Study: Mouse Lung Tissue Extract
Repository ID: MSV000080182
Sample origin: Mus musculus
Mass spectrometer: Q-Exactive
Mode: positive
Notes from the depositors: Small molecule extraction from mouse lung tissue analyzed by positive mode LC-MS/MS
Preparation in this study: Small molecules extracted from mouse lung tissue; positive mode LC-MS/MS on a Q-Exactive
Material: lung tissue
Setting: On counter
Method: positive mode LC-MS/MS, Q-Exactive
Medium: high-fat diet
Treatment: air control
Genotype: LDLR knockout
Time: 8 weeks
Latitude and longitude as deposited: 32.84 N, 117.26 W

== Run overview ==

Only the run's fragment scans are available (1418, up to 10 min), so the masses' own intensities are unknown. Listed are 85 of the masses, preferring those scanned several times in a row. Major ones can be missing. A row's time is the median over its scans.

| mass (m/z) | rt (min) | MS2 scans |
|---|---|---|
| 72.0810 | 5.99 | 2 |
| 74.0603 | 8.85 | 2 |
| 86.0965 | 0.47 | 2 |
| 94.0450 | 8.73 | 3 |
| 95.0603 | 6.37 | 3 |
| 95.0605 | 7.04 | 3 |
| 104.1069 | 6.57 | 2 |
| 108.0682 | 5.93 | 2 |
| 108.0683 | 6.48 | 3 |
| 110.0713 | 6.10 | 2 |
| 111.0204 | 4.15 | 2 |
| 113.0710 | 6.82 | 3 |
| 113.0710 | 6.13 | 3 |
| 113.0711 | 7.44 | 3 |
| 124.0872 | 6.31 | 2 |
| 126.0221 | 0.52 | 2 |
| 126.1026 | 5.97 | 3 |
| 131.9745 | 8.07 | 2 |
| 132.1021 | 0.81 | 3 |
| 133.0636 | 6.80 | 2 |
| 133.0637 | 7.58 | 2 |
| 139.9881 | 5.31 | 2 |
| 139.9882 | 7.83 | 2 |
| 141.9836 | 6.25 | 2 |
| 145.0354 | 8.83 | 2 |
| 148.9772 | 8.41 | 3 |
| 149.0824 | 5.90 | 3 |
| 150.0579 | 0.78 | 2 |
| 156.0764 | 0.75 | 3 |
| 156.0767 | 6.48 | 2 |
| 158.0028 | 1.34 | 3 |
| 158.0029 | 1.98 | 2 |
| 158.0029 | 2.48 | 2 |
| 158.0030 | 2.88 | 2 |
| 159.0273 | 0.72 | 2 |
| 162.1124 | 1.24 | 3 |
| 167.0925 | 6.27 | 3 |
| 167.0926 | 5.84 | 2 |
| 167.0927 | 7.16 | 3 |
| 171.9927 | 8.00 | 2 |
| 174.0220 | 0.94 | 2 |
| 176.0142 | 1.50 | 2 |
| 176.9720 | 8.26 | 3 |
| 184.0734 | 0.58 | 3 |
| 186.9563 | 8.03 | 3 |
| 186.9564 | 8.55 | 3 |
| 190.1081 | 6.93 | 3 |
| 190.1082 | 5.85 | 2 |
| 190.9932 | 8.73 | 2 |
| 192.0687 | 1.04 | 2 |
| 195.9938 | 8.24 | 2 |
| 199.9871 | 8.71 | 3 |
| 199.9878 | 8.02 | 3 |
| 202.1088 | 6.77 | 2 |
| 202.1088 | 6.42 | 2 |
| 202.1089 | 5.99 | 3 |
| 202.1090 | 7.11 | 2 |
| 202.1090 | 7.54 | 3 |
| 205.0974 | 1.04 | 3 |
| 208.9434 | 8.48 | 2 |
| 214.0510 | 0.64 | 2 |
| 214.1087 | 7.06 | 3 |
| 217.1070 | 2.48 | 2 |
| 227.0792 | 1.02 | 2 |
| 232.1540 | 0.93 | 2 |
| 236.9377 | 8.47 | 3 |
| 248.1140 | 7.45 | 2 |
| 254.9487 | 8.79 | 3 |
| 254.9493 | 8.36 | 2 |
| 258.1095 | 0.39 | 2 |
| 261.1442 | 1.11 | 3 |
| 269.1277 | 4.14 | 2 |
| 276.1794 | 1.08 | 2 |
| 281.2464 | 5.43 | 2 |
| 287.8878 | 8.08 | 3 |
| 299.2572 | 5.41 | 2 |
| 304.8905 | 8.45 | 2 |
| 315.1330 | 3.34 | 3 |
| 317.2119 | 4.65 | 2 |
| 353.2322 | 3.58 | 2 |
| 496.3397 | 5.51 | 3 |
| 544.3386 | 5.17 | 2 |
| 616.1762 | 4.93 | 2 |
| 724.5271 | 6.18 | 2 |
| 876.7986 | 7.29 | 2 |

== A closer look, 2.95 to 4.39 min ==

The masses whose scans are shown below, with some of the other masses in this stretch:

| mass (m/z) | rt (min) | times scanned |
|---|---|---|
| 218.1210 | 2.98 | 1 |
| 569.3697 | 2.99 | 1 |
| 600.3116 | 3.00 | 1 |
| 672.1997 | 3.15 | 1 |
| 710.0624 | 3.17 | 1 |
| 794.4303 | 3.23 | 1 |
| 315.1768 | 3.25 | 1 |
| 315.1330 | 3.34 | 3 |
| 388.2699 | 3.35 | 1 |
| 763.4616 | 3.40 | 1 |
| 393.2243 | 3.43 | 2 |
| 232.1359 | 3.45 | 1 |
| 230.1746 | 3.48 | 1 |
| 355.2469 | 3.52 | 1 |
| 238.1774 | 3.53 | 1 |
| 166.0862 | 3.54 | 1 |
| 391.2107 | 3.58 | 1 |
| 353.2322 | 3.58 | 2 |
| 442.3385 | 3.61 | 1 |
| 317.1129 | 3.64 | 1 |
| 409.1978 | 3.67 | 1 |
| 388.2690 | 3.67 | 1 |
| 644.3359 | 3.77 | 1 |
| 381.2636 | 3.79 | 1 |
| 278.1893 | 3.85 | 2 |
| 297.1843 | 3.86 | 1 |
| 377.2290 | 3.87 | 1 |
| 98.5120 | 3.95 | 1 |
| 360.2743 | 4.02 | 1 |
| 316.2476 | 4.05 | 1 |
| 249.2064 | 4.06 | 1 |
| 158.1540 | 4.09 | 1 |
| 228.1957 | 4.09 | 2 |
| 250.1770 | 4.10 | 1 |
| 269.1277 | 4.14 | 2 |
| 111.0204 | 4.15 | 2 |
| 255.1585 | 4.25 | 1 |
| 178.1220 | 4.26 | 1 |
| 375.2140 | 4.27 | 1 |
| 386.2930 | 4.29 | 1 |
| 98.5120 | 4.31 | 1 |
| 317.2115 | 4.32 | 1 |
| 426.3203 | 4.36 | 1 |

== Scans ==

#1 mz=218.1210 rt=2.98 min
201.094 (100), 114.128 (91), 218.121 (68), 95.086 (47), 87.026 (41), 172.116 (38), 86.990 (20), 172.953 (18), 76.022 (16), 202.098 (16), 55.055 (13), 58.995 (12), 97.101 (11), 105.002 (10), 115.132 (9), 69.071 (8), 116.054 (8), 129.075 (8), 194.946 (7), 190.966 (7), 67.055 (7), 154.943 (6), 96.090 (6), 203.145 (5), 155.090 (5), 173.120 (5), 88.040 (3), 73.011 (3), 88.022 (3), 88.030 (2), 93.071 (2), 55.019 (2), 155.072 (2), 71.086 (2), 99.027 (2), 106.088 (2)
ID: C10H20NO2S+; most likely C10H19NO2S as [M+H]+. No structure assigned. Estimated probability 0.98. Likely class: Carboxylic acids and derivatives.
Possible structures for C10H19NO2S [M+H]+ (probability): 0.38 2-hexyl-1,3-thiazolidine-4-carboxylic acid, CCCCCCC1NC(C(=O)O)CS1; 0.62 something else
Fragment ions: 55.055 C4H7+; 58.995 C2H3S+; 67.055 C5H7+; 69.071 C5H9+; 76.022 C2H6NS+; 86.990 C3H3OS+; 87.026 C4H7S+; 95.086 C7H11+; 97.101 C7H13+; 105.002 C3H5O2S+; 114.128 C7H16N+; 129.075 C7H13S+ (C3H7NO2 lost); 155.090 C9H15S+ (CH5NO2 lost); 172.116 C9H18NS+ (CH2O2 lost); 201.094 C10H17O2S+ (NH3 lost); 218.121 precursor

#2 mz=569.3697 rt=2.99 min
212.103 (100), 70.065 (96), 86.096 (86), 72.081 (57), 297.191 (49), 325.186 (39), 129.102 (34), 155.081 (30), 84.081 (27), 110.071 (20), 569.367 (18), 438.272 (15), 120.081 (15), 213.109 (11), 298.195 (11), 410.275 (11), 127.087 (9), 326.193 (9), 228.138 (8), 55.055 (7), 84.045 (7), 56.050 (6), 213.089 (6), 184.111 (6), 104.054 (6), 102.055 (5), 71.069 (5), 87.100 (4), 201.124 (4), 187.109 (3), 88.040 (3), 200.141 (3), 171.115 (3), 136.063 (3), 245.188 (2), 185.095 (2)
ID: C27H49N6O7+; most likely C27H48N6O7 as [M+H]+. No structure assigned. Estimated probability 0.94. Likely class: Polypeptides.
Fragment ions: 55.055 C4H7+; 56.050 C3H6N+; 70.065 C4H8N+; 72.081 C4H10N+; 84.045 C4H6NO+; 84.081 C5H10N+; 86.096 C5H12N+; 102.055 C4H8NO2+; 110.071 C5H8N3+; 120.081 C8H10N+; 127.087 C6H11N2O+; 129.102 C6H13N2O+; 155.081 C7H11N2O2+; 184.111 C13H14N+; 212.103 C9H14N3O3+; 213.089 C10H9N6+; 228.138 C15H18NO+; 325.186 C15H25N4O4+; 326.193 C12H28N3O7+; 410.275 C20H36N5O4+; 438.272 C21H36N5O5+; 569.367 precursor

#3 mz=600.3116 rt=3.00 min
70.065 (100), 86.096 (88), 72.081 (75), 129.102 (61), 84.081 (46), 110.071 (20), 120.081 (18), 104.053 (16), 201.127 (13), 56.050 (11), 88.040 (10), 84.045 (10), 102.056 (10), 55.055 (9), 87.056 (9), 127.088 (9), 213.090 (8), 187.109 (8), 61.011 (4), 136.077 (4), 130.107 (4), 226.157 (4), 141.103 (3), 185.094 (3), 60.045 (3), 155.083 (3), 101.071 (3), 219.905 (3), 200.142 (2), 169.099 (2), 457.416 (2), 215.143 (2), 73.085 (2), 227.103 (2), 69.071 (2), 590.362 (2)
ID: Low-mass fragments fit 120.081 C8H10N+, 102.056 C4H8NO2+, 88.040 C3H6NO2+, 87.056 C3H7N2O+, 86.096 C5H12N+, 84.081 C5H10N+, 84.045 C4H6NO+, 72.081 C4H10N+, 70.065 C4H8N+, 56.050 C3H6N+, 55.055 C4H7+.

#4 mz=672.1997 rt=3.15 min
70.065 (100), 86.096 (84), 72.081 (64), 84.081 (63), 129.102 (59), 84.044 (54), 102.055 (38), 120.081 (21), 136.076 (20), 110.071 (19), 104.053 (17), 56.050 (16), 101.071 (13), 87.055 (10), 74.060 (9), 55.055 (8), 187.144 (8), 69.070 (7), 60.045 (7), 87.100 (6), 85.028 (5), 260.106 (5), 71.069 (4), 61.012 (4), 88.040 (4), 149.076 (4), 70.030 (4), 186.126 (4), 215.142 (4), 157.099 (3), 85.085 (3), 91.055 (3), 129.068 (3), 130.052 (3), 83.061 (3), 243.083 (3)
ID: Low-mass fragments fit 120.081 C8H10N+, 102.055 C4H8NO2+, 101.071 C4H9N2O+, 87.055 C3H7N2O+, 86.096 C5H12N+, 85.028 C4H5O2+, 84.081 C5H10N+, 84.044 C4H6NO+, 74.060 C3H8NO+, 72.081 C4H10N+, 70.065 C4H8N+, 69.070 C5H9+, 60.045 C2H6NO+, 56.050 C3H6N+, 55.055 C4H7+.

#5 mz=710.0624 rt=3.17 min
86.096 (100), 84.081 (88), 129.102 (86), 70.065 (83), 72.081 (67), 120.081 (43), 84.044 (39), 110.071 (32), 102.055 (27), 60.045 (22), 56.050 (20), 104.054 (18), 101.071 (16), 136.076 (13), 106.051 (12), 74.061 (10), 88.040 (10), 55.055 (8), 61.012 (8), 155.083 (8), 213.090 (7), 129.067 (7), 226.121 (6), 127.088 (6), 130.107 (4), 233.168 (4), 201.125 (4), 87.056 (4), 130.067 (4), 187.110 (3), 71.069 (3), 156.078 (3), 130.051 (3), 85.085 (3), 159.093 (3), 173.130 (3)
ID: Low-mass fragments fit 127.088 C6H11N2O+, 120.081 C8H10N+, 102.055 C4H8NO2+, 101.071 C4H9N2O+, 88.040 C3H6NO2+, 86.096 C5H12N+, 84.081 C5H10N+, 84.044 C4H6NO+, 74.061 C3H8NO+, 72.081 C4H10N+, 70.065 C4H8N+, 60.045 C2H6NO+, 56.050 C3H6N+, 55.055 C4H7+.

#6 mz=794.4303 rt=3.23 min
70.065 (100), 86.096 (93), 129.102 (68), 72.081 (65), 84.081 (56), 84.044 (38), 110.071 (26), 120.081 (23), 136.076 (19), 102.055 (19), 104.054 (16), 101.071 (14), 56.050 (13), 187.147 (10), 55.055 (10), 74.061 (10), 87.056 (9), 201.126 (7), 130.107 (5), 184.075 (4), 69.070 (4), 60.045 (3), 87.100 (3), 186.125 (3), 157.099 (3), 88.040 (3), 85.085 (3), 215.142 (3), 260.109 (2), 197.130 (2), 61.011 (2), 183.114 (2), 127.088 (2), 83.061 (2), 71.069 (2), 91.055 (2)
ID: Low-mass fragments fit 120.081 C8H10N+, 102.055 C4H8NO2+, 101.071 C4H9N2O+, 87.056 C3H7N2O+, 86.096 C5H12N+, 84.081 C5H10N+, 84.044 C4H6NO+, 74.061 C3H8NO+, 72.081 C4H10N+, 70.065 C4H8N+, 56.050 C3H6N+, 55.055 C4H7+.

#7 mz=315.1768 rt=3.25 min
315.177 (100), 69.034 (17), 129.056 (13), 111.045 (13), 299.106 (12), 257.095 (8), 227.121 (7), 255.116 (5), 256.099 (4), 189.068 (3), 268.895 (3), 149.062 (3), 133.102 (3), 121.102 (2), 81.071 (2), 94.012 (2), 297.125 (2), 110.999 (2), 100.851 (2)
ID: Low-mass fragments fit 133.102 C10H13+, 121.102 C9H13+, 111.045 C6H7O2+, 81.071 C6H9+.

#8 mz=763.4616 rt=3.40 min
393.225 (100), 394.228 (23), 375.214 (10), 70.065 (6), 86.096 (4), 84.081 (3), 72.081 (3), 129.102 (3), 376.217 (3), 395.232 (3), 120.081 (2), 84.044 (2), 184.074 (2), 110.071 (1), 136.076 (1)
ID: [2M+Na]+ of C20H34O6; best candidate, uncertain: 6-keto-PGF1a, CCCCCC(O)C=CC1C(O)CC(O)C1CC(=O)CCCCC(=O)O. Estimated probability 0.60. Likely class: Fatty Acyls. This ion alone may not settle the call.

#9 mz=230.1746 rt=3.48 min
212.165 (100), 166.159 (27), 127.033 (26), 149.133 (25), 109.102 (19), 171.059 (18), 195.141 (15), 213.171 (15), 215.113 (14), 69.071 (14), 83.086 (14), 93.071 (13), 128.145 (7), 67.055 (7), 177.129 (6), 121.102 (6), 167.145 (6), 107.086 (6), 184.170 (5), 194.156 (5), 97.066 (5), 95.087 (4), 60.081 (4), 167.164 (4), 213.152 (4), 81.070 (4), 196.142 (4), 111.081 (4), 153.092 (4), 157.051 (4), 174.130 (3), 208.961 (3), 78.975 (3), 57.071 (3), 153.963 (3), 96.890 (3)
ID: C12H24NO3+; most likely C12H23NO3 as [M+H]+. No structure assigned. Estimated probability 0.93. Likely class: Fatty Acyls.
Possible structures for C12H23NO3 [M+H]+ (probability): 0.21 12-amino-12-oxododecanoic acid, NC(=O)CCCCCCCCCCC(=O)O (in silico); 0.79 something else
Fragment ions: 60.081 C3H10N+; 67.055 C5H7+; 69.071 C5H9+; 81.070 C6H9+; 83.086 C6H11+; 93.071 C7H9+; 95.087 C7H11+; 97.066 C6H9O+; 107.086 C8H11+; 109.102 C8H13+; 121.102 C9H13+; 128.145 C8H18N+; 149.133 C11H17+; 166.159 C11H20N+ (CH2O2 + H2O lost); 184.170 C11H22NO+ (CH2O2 lost); 212.165 C12H22NO2+ (H2O lost)

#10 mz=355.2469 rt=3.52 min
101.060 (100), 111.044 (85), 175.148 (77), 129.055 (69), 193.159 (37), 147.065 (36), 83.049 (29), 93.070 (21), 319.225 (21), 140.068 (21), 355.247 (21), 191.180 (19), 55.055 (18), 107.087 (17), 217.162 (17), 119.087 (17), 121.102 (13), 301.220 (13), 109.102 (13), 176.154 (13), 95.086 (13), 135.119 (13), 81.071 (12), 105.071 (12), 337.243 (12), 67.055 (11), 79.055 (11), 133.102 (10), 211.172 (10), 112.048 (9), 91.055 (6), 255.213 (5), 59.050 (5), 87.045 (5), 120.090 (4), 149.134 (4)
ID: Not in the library, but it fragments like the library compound (CCC=CCC(O)C=CC1C(O)CC2OC(=CCCCC(=O)O)CC21) offset by +4.0313 = +H4. 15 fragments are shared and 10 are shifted. So [M+H]+ of C20H34O5. The formula is firmer than the structure.
Fragment ions: 55.055 C4H7+; 67.055 C5H7+; 79.055 C6H7+; 81.071 C6H9+; 83.049 C5H7O+; 91.055 C7H7+; 93.070 C7H9+; 95.086 C7H11+; 101.060 C5H9O2+; 105.071 C8H9+; 107.087 C8H11+; 109.102 C8H13+; 111.044 C6H7O2+; 121.102 C9H13+; 129.055 C6H9O3+; 133.102 C10H13+; 147.065 C6H11O4+; 175.148 C13H19+; 191.180 C14H23+; 319.225 C20H31O3+ (2 H2O lost); 355.247 precursor

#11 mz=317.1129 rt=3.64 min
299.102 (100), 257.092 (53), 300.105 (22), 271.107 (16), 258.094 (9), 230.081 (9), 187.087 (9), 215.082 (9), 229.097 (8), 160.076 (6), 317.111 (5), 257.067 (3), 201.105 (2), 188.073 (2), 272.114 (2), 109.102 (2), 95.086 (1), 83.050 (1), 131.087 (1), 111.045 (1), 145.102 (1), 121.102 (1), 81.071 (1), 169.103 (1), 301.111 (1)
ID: C16H17N2O5+; most likely C16H16N2O5 as [M+H]+. No structure assigned. Estimated probability 0.77.
Fragment ions: 160.076 C10H10NO+; 187.087 C11H11N2O+; 215.082 C12H11N2O2+; 229.097 C13H13N2O2+ (C3H4O3 lost); 230.081 C13H12NO3+ (C3H5NO2 lost); 257.092 C14H13N2O3+ (C2H4O2 lost); 271.107 C15H15N2O3+ (CH2O2 lost); 299.102 C16H15N2O4+ (H2O lost); 317.111 precursor

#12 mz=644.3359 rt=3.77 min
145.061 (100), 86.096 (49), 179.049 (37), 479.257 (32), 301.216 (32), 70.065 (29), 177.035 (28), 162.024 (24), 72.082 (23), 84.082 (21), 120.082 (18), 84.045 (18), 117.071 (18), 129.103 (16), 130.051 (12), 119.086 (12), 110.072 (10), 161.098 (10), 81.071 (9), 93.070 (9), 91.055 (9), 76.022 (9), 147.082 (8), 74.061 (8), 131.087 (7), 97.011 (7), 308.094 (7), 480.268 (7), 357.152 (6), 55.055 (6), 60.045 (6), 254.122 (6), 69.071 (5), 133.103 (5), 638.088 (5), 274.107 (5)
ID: Low-mass fragments fit 131.087 C10H11+, 129.103 C6H13N2O+, 120.082 C8H10N+, 119.086 C9H11+, 93.070 C7H9+, 91.055 C7H7+, 86.096 C5H12N+, 84.082 C5H10N+, 84.045 C4H6NO+, 81.071 C6H9+, 74.061 C3H8NO+, 72.082 C4H10N+, 70.065 C4H8N+, 69.071 C5H9+, 60.045 C2H6NO+, 55.055 C4H7+.

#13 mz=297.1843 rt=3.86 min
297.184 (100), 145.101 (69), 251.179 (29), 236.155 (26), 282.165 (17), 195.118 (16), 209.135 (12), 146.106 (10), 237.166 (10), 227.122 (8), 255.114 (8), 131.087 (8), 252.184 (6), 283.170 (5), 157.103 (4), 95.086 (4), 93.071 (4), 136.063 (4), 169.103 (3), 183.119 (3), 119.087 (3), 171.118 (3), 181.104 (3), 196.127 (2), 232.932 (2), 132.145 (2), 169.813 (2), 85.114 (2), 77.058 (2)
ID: The ion is C20H25O2+. Estimated probability 1.00. Likely class: Prenol lipids.
Fragment ions: 93.071 C7H9+; 95.086 C7H11+; 131.087 C10H11+; 145.101 C11H13+; 169.103 C13H13+; 195.118 C15H15+; 237.166 C18H21+ (C2H4O2 lost); 251.179 C19H23+ (CH2O2 lost); 297.184 precursor

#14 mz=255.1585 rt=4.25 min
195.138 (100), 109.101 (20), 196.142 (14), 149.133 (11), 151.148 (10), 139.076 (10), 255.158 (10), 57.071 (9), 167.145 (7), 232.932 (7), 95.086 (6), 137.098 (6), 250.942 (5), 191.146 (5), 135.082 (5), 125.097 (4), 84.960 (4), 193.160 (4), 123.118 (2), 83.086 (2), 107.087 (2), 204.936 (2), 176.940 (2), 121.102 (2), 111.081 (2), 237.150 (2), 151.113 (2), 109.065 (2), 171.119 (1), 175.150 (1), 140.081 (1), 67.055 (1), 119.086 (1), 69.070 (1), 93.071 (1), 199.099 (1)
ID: The ion is C14H23O4+. Estimated probability 0.99.
Fragment ions: 57.071 C4H9+; 95.086 C7H11+; 109.101 C8H13+; 125.097 C8H13O+; 139.076 C8H11O2+; 149.133 C11H17+; 151.148 C11H19+; 195.138 C12H19O2+ (C2H4O2 lost); 255.158 precursor

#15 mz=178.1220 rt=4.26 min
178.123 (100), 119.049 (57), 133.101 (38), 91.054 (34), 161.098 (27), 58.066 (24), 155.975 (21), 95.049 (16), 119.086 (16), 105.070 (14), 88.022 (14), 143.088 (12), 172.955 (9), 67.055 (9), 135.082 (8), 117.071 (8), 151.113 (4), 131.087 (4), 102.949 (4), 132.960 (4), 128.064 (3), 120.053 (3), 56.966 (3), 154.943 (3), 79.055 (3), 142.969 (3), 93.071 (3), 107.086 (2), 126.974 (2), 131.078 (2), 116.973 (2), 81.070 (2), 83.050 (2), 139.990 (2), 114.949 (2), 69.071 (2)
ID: C11H16NO+; most likely C11H15NO as [M+H]+. No structure assigned. Estimated probability 0.82.
Fragment ions: 58.066 C3H8N+; 67.055 C5H7+; 79.055 C6H7+ (C5H9NO lost); 91.054 C7H7+ (C4H9NO lost); 93.071 C7H9+ (C4H7NO lost); 95.049 C6H7O+ (C5H9N lost); 105.070 C8H9+ (C3H7NO lost); 107.086 C8H11+ (C3H5NO lost); 117.071 C9H9+ (C2H7NO lost); 119.049 C8H7O+ (C3H9N lost); 119.086 C9H11+ (C2H5NO lost); 133.101 C10H13+ (CH3NO lost); 151.113 C10H15O+ (HCN lost); 178.123 precursor

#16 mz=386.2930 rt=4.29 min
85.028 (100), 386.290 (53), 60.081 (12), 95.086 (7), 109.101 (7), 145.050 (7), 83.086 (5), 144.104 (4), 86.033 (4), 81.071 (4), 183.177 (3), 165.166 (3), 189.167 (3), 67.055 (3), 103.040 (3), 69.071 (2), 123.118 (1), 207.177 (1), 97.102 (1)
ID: Best ion formula, uncertain: C21H40NO5+. Estimated probability 0.75.
Fragment ions: 60.081 C3H10N+; 83.086 C6H11+; 85.028 C4H5O2+; 95.086 C7H11+; 109.101 C8H13+; 145.050 C6H9O4+; 386.290 precursor

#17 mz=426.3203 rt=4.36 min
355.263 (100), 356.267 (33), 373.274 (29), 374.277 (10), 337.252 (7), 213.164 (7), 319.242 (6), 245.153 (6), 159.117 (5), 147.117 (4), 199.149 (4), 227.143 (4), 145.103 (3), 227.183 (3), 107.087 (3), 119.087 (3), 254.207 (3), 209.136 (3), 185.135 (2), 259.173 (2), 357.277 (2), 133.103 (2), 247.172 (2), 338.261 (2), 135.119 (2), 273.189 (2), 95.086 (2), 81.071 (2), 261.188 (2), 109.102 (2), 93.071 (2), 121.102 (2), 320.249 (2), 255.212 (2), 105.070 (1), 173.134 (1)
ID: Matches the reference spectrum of cholic acid. Formula C24H40O5, ion [M+NH4]+, structure CC(CCC(=O)O)C1CCC2C3C(O)CC4CC(O)CCC4(C)C3CC(O)C12C. (Lipids and lipid-like molecules > Steroids and steroid derivatives).
Fragment ions: 81.071 C6H9+; 93.071 C7H9+; 95.086 C7H11+; 105.070 C8H9+; 107.087 C8H11+; 119.087 C9H11+; 121.102 C9H13+; 147.117 C11H15+; 159.117 C12H15+; 173.134 C13H17+; 199.149 C15H19+; 213.164 C16H21+; 227.143 C16H19O+; 337.252 C24H33O+; 355.263 C24H35O2+; 373.274 C24H37O3+ (2 H2O + NH3 lost)

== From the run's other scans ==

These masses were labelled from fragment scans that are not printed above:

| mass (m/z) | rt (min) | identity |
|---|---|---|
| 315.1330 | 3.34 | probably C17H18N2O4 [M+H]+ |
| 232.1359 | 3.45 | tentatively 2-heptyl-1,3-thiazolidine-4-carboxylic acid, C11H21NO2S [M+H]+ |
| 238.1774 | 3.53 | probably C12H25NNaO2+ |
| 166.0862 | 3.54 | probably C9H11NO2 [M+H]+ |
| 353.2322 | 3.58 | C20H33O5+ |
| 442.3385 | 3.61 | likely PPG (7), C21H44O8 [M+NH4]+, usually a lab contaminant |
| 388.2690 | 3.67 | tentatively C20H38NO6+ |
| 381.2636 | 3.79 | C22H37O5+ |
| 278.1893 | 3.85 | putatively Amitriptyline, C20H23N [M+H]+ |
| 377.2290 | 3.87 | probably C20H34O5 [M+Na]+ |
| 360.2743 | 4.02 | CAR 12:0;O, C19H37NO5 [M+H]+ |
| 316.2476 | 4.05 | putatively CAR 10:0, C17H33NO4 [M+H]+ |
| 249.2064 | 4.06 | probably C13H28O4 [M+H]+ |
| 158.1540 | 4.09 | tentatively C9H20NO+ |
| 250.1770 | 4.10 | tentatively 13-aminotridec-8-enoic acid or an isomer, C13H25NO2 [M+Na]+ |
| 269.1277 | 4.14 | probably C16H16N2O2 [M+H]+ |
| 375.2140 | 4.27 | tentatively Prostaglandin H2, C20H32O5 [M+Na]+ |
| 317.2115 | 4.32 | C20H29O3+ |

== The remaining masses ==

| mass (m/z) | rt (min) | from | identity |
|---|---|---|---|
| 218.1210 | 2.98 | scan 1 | probably C10H19NO2S [M+H]+ |
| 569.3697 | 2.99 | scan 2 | probably C27H48N6O7 [M+H]+ |
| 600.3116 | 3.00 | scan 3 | unlabelled |
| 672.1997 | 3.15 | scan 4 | unlabelled |
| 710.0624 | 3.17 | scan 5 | unlabelled |
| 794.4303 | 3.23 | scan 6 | unlabelled |
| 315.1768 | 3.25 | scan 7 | unlabelled |
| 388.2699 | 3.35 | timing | probably [M+NH4]+ of the molecule that gives 763.4616 (tentatively 6-keto-PGF1a) |
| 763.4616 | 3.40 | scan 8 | tentatively 6-keto-PGF1a, C20H34O6 [2M+Na]+ |
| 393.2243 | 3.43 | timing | probably [M+Na]+ of the molecule that gives 763.4616 (tentatively 6-keto-PGF1a) |
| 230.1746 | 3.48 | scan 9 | probably C12H23NO3 [M+H]+ |
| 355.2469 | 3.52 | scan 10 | probably C20H34O5 [M+H]+ |
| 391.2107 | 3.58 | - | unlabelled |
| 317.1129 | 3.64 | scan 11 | probably C16H16N2O5 [M+H]+ |
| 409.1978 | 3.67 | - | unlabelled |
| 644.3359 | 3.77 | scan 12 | unlabelled |
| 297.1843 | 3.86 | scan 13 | C20H25O2+ |
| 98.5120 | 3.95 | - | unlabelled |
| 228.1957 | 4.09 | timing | probably [M+H]+ of the molecule that gives 250.1770 (tentatively 13-aminotridec-8-enoic acid or an isomer) |
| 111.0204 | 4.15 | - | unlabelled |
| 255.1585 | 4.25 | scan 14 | C14H23O4+ |
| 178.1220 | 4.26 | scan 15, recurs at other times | probably C11H15NO [M+H]+ (perhaps background, or a peak's tail) |
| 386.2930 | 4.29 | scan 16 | tentatively C21H40NO5+ |
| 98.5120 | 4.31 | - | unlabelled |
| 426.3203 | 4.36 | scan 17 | putatively cholic acid, C24H40O5 [M+NH4]+ |

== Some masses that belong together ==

- At 3.40 min, 3 masses probably come from one molecule, tentatively 6-keto-PGF1a (C20H34O6): 763.4616 [2M+Na]+, 393.2243 [M+Na]+ and 388.2699 [M+NH4]+.
- At 4.10 min, 2 masses probably come from one molecule, tentatively 13-aminotridec-8-enoic acid or an isomer (C13H25NO2): 250.1770 [M+Na]+ and 228.1957 [M+H]+.